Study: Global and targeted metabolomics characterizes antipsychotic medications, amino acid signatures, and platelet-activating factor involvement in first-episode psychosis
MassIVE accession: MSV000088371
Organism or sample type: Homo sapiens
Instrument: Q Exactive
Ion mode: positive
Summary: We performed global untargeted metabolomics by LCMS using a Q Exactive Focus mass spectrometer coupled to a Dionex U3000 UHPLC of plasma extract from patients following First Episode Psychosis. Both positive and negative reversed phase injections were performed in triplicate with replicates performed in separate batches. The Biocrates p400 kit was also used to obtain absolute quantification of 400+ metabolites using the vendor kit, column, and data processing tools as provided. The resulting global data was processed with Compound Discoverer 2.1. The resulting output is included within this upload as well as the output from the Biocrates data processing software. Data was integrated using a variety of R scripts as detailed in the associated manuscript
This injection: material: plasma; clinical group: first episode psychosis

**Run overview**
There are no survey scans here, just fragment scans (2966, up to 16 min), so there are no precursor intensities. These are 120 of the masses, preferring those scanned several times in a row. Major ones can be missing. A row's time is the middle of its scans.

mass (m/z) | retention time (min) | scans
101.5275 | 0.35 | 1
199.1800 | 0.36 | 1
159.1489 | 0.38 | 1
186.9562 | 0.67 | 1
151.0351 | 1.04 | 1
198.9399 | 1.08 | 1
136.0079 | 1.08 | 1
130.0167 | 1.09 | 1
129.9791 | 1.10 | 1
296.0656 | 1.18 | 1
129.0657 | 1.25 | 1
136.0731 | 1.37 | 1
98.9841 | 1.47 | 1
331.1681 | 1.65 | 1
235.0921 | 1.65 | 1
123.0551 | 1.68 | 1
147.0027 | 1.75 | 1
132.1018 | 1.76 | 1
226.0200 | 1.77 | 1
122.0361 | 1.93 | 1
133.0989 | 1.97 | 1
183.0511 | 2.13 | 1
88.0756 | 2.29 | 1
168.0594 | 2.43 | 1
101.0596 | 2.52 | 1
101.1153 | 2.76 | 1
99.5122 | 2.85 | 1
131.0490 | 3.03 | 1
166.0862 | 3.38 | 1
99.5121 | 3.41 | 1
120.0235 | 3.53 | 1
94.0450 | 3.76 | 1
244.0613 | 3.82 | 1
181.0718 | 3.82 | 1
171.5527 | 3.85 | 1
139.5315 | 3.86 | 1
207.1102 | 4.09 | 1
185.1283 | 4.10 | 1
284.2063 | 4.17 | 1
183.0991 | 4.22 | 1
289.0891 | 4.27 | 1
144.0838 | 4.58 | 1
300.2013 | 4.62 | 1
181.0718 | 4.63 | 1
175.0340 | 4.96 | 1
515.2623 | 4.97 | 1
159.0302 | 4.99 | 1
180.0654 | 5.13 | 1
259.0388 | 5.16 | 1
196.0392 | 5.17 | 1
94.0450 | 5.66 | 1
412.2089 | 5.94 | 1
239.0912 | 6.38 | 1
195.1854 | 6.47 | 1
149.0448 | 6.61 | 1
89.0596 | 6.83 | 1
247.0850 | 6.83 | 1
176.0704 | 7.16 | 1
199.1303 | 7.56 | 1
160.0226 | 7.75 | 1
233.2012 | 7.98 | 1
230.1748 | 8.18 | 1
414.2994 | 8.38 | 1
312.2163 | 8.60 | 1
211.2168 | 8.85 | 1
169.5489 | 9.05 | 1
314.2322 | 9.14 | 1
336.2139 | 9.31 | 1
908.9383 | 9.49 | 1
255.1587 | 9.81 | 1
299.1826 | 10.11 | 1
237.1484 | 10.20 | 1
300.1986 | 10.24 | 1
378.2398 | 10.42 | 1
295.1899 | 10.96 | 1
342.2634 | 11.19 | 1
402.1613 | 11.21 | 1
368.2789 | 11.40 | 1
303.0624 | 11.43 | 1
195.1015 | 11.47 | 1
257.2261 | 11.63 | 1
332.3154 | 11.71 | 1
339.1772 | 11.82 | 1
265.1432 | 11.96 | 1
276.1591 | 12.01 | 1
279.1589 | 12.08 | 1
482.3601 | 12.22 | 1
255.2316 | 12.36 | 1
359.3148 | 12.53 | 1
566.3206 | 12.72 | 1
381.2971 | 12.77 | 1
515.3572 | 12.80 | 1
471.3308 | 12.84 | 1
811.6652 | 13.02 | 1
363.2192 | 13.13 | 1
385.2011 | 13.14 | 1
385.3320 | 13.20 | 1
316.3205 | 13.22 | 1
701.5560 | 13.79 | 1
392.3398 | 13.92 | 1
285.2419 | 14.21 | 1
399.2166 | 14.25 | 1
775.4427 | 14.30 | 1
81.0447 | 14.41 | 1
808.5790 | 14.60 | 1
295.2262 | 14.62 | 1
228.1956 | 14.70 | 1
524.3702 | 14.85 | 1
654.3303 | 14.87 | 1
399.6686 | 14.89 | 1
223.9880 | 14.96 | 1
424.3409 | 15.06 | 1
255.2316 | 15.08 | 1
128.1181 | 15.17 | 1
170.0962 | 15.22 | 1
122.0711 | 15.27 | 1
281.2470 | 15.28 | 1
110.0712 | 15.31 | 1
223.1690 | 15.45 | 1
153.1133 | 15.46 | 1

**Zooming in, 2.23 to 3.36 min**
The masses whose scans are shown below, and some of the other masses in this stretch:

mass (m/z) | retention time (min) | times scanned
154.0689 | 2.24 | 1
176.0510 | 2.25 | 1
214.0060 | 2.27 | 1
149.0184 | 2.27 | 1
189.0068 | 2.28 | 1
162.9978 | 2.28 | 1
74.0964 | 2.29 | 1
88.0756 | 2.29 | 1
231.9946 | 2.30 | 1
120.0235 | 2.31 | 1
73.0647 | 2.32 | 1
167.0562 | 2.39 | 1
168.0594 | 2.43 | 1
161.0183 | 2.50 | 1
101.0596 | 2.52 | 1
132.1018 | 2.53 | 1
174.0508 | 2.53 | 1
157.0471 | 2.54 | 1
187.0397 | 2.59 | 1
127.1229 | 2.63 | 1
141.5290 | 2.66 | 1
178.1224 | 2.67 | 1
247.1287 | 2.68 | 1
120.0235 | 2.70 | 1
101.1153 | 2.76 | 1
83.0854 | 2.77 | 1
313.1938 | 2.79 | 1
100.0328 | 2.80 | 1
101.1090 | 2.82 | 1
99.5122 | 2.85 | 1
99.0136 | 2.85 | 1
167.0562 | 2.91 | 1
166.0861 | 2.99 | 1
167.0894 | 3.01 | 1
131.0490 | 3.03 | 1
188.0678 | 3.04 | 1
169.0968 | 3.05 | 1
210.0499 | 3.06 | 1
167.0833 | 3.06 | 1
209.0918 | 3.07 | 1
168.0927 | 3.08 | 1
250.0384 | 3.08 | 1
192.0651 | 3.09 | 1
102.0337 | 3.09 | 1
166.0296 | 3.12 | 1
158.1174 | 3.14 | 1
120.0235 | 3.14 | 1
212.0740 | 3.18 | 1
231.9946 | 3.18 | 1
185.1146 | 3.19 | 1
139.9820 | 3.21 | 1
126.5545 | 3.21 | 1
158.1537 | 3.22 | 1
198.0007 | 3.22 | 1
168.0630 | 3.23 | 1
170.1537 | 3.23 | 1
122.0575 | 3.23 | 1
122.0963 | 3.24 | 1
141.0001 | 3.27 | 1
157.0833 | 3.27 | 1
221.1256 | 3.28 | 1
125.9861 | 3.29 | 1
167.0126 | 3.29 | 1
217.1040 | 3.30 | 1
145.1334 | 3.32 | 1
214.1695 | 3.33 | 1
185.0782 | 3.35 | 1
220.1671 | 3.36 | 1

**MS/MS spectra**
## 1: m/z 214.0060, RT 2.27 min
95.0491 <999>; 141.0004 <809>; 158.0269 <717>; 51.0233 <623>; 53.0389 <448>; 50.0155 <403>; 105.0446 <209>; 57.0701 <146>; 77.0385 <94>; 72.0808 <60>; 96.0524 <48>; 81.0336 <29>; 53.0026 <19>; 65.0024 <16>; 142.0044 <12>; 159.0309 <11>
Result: Not annotated.

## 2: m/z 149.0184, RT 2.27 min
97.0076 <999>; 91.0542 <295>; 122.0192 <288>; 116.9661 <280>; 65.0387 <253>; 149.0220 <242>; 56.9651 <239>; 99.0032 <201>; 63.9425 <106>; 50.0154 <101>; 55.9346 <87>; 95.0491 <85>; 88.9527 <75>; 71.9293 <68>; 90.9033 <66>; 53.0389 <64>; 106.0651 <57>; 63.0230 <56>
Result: Reads as inorganic or metal-containing ion. A better scan would help confirm this. Estimated probability 0.78.

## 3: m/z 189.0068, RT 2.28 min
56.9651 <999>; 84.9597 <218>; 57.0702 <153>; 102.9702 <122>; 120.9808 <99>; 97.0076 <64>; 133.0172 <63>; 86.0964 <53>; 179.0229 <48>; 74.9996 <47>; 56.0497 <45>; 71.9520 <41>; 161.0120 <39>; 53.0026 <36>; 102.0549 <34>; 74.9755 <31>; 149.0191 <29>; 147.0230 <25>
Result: Likely calcium adduct ion: CaC5H9O5+. Estimated probability 0.65.

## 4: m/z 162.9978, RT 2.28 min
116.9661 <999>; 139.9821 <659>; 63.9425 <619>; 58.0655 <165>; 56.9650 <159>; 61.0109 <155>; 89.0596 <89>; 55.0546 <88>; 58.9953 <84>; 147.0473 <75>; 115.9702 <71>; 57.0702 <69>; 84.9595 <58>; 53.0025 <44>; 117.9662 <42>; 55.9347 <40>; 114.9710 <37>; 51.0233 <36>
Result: Reads as inorganic or metal-containing ion. Estimated probability 0.80.

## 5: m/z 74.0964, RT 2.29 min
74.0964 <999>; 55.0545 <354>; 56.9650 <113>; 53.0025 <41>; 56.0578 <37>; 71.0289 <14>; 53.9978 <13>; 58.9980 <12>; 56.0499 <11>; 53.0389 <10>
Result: Tentative composition C4H12N+.

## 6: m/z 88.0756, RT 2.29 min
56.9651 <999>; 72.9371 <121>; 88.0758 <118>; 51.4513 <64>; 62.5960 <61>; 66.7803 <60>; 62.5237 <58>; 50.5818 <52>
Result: Tentative composition C4H10NO+. Some main peaks are unassigned, so the spectrum may be mixed.

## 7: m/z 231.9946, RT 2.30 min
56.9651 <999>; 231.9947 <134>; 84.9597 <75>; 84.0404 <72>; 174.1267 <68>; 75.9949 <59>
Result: Reads as inorganic or metal-containing ion. A better scan would help confirm this. Estimated probability 0.78.

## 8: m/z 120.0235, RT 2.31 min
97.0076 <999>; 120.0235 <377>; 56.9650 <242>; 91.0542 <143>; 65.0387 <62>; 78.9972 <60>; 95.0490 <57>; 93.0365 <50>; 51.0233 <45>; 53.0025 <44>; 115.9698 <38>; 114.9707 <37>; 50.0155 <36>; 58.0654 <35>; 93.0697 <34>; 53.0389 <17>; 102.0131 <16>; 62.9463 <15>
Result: Unassigned.

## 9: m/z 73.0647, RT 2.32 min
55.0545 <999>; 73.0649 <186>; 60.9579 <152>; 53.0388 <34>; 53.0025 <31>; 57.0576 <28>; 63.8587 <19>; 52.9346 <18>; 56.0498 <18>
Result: C4H9O+; most likely C4H8O as [M+H]+. No structure assigned. Estimated probability 0.95.
Candidates for C4H8O [M+H]+, with the chance of each:
Tetrahydrofuran, C1CCOC1: 34%
Butanone, CCC(C)=O: 8%
2-methylpropanal, CC(C)C=O: 6%
Cyclobutanol, OC1CCC1: 3%
none of these: 49%
Peak formulas, by exact mass:
55.0545 C4H7+
73.0649 C4H9O+ precursor

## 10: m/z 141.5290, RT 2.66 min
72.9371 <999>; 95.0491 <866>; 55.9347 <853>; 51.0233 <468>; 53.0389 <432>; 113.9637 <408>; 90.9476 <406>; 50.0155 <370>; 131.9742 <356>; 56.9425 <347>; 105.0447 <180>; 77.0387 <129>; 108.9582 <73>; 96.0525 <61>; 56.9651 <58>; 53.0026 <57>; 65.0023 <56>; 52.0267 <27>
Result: Unknown.

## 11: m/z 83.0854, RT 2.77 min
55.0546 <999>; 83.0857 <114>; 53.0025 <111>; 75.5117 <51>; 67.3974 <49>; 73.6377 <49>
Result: The ion is C6H11+. Estimated probability 0.99.
Peak formulas, by exact mass:
55.0546 C4H7+
83.0857 C6H11+ precursor

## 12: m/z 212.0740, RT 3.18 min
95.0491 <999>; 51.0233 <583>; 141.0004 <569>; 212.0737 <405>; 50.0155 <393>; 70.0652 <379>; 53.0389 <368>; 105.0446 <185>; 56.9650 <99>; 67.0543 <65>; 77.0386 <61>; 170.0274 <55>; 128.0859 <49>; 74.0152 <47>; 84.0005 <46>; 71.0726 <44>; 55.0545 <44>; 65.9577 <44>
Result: Tentative composition C10H14NO2S+. Estimated probability 0.54.
Candidates for C10H13NO2S [M+H]+, with the chance of each:
1-(benzenesulfonyl)pyrrolidine, O=S(=O)(c1ccccc1)N1CCCC1: 44%
none of these: 56%
Peak formulas, by exact mass:
50.0155 C4H2+•
51.0233 C4H3+
53.0389 C4H5+
55.0545 C4H7+
67.0543 C5H7+
70.0652 C4H8N+
77.0386 C6H5+
95.0491 C6H7O+
141.0004 C6H5O2S+
170.0274 C7H8NO2S+
212.0737 C10H14NO2S+ precursor

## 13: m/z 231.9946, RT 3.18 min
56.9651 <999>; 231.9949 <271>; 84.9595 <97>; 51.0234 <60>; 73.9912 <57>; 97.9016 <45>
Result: Reads as inorganic or metal-containing ion. Estimated probability 0.80.

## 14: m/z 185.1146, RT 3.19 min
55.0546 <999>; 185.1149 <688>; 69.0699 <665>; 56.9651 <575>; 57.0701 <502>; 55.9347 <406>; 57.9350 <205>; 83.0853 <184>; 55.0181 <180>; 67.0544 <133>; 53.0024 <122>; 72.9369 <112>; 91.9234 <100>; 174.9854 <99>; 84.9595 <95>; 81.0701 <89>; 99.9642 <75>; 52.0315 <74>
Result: By mass alone: 57.0701 C4H9+.

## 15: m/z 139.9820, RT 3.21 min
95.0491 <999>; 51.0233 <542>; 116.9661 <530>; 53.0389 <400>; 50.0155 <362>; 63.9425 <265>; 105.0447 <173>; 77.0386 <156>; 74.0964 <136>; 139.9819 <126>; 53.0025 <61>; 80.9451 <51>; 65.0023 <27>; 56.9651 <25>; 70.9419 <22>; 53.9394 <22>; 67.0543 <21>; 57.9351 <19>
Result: No confident match or formula.

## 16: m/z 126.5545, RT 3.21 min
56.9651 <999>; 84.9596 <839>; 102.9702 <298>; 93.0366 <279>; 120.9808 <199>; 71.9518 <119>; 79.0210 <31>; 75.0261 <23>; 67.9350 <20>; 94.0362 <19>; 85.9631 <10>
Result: Reads as inorganic or metal-containing ion. Estimated probability 0.80.

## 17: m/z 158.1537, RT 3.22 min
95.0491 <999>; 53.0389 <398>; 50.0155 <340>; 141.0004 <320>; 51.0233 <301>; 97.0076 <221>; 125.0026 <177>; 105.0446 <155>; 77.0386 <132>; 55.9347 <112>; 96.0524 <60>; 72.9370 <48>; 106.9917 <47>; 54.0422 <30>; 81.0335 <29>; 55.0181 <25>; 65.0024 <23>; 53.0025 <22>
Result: Tentative composition C9H20NO+. This spectrum alone may not be enough to confirm it. Some main peaks are unassigned, so the spectrum may be mixed.

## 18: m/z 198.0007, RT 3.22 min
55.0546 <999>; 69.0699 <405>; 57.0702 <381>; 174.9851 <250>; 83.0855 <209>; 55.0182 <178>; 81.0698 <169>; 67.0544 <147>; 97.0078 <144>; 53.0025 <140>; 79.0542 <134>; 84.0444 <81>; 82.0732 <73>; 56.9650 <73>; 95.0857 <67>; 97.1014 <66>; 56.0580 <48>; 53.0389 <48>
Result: No annotation.

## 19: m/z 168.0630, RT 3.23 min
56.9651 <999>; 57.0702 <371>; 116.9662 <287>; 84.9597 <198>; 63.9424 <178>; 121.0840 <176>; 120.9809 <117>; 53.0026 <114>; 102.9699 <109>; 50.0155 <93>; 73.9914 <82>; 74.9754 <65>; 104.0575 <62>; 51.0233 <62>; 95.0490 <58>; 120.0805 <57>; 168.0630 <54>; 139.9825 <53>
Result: The ion is C6H11NNaO3+. This ion alone may not settle the call. Some main peaks are unassigned, so the spectrum may be mixed.

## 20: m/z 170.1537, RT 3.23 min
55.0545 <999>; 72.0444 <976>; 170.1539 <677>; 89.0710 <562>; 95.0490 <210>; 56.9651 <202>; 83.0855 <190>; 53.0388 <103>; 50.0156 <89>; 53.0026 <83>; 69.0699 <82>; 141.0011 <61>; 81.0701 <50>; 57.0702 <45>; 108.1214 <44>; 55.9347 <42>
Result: C10H20NO+; most likely C10H19NO as [M+H]+. No structure assigned. Estimated probability 0.80.
Peak formulas, by exact mass:
53.0026 C3HO+
53.0388 C4H5+
55.0545 C4H7+
57.0702 C4H9+
69.0699 C5H9+
72.0444 C3H6NO+
81.0701 C6H9+
83.0855 C6H11+
170.1539 C10H20NO+ precursor

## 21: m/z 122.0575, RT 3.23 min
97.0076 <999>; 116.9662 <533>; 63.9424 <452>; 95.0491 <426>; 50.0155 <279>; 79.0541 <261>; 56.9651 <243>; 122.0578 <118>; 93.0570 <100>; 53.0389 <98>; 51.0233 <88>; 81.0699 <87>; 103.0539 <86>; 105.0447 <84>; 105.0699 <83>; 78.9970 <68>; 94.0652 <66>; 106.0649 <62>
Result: The ion is C5H9NNaO+. This ion alone may not settle the call. Some main peaks are unassigned, so the spectrum may be mixed.

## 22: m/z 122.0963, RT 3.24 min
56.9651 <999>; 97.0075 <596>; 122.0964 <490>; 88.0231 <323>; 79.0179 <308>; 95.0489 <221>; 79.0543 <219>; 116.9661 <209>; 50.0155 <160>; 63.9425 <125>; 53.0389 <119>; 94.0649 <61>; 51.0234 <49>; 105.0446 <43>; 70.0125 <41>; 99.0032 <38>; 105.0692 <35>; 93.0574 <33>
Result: Tentative composition C8H12N+. A better scan would help confirm this. Some main peaks are unassigned, so the spectrum may be mixed.

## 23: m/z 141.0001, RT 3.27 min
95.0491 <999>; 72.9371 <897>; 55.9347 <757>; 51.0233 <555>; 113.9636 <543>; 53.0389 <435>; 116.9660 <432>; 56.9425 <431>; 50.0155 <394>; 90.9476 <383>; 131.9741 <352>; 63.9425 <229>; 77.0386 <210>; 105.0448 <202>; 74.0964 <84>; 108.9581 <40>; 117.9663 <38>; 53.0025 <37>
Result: The ion is C6H5O2S+. Some main peaks are unassigned, so the spectrum may be mixed.

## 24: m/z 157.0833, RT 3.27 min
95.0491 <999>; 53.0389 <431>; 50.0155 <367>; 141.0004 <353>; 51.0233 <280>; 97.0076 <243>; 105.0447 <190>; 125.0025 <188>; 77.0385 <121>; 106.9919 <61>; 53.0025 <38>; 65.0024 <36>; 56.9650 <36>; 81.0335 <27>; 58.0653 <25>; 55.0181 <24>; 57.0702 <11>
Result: Tentative composition C6H14NaO3+. This spectrum alone may not be enough to confirm it.

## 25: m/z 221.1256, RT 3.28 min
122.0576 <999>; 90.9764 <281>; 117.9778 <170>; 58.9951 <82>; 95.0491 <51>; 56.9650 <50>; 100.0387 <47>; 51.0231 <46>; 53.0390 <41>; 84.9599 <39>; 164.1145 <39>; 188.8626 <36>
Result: Tentative composition C10H18N2NaO2+. This ion alone may not settle the call. Estimated probability 0.78.
Peak formulas, by exact mass:
51.0231 C4H3+
53.0390 C4H5+
95.0491 C6H7O+
100.0387 C4H6NO2+
122.0576 C5H9NNaO+

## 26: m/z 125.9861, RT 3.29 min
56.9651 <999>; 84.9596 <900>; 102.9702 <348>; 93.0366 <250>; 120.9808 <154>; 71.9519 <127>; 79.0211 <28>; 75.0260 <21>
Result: Reads as inorganic or metal-containing ion. Estimated probability 0.80.

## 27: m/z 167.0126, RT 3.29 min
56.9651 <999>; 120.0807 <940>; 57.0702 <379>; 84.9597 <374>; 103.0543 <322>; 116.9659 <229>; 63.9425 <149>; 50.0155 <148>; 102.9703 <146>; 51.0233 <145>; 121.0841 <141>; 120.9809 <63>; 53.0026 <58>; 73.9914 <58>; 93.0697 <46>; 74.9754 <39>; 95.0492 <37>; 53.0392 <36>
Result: Reads as inorganic or metal-containing ion. A better scan would help confirm this. Estimated probability 0.78.

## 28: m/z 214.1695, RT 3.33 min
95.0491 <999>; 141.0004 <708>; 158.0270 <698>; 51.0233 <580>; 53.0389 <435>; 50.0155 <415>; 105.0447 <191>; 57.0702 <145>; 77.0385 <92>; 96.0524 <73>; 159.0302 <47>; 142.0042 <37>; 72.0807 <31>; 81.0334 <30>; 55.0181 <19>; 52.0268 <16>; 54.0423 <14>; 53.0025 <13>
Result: Not annotated.

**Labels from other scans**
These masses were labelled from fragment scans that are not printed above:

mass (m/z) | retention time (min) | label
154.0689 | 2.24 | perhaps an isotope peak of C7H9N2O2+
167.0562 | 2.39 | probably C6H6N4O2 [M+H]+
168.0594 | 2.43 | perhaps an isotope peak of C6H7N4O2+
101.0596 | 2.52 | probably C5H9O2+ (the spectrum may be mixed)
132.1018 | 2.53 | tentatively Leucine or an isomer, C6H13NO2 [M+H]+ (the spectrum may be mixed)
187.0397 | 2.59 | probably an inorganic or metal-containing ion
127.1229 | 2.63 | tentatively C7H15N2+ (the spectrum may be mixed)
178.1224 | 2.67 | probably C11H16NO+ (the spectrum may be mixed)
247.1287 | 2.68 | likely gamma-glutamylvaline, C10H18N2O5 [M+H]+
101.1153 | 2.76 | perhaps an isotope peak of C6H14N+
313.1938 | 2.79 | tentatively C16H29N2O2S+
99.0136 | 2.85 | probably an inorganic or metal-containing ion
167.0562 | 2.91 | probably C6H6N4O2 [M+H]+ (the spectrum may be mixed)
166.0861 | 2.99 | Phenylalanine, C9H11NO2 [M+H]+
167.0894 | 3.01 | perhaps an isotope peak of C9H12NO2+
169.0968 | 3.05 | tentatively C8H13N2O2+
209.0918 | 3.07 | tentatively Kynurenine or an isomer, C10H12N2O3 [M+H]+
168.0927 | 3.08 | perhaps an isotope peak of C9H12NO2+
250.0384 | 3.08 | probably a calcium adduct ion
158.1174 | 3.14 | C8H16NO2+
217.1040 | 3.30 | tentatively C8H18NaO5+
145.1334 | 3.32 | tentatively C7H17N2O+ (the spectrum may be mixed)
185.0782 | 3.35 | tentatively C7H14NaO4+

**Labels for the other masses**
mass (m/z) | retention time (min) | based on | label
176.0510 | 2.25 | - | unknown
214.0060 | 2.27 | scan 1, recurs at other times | unknown (perhaps background, or a peak's tail)
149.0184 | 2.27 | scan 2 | probably an inorganic or metal-containing ion
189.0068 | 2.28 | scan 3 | probably a calcium adduct ion
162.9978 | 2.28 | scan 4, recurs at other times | probably an inorganic or metal-containing ion (perhaps background, or a peak's tail)
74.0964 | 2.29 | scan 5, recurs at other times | tentatively C4H12N+ (perhaps background, or a peak's tail)
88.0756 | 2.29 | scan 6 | tentatively C4H10NO+ (the spectrum may be mixed)
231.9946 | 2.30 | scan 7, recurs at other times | probably an inorganic or metal-containing ion (perhaps background, or a peak's tail)
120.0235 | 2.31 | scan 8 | unknown
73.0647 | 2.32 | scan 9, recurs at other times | probably C4H8O [M+H]+ (perhaps background, or a peak's tail)
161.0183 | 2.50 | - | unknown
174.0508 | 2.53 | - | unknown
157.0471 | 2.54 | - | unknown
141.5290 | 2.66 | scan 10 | unknown
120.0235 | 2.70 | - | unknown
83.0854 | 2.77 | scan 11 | C6H11+
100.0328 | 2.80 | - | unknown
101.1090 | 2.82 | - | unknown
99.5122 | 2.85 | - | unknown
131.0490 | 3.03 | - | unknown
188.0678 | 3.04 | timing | probably [M+Na]+ of the molecule that gives 166.0861 (Phenylalanine)
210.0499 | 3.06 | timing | probably [M+2Na-H]+ of the molecule that gives 166.0861 (Phenylalanine)
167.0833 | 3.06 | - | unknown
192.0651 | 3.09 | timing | probably [M+H-NH3]+ of the molecule that gives 209.0918 (tentatively Kynurenine or an isomer)
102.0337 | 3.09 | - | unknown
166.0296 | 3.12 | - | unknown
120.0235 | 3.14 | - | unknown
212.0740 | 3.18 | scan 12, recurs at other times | tentatively C10H14NO2S+ (perhaps background, or a peak's tail)
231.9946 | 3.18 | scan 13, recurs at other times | probably an inorganic or metal-containing ion (perhaps background, or a peak's tail)
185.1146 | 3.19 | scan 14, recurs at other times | unknown (perhaps background, or a peak's tail)
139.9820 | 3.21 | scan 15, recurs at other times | unknown (perhaps background, or a peak's tail)
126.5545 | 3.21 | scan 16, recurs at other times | probably an inorganic or metal-containing ion (perhaps background, or a peak's tail)
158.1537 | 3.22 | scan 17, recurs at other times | tentatively C9H20NO+ (the spectrum may be mixed) (perhaps background, or a peak's tail)
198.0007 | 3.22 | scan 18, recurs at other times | unknown (perhaps background, or a peak's tail)
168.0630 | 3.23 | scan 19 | probably C6H11NNaO3+ (the spectrum may be mixed)
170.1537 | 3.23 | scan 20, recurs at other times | probably C10H19NO [M+H]+ (perhaps background, or a peak's tail)
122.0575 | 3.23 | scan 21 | probably C5H9NNaO+ (the spectrum may be mixed)
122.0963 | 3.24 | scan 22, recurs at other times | tentatively C8H12N+ (the spectrum may be mixed) (perhaps background, or a peak's tail)
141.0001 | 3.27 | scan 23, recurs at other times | probably C6H5O2S+ (the spectrum may be mixed) (perhaps background, or a peak's tail)
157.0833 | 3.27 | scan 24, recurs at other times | tentatively C6H14NaO3+ (perhaps background, or a peak's tail)
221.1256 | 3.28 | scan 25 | tentatively C10H18N2NaO2+
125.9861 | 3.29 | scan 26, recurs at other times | probably an inorganic or metal-containing ion (perhaps background, or a peak's tail)
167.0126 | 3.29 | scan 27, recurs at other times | probably an inorganic or metal-containing ion (perhaps background, or a peak's tail)
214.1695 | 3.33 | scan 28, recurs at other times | unknown (perhaps background, or a peak's tail)
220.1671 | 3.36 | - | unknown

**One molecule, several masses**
- At 2.99 min, 3 masses probably come from one molecule, Phenylalanine (C9H11NO2): 166.0861 [M+H]+, 188.0678 [M+Na]+ and 210.0499 [M+2Na-H]+.
- At 3.07 min, 2 masses probably come from one molecule, tentatively Kynurenine or an isomer (C10H12N2O3): 209.0918 [M+H]+ and 192.0651 [M+H-NH3]+.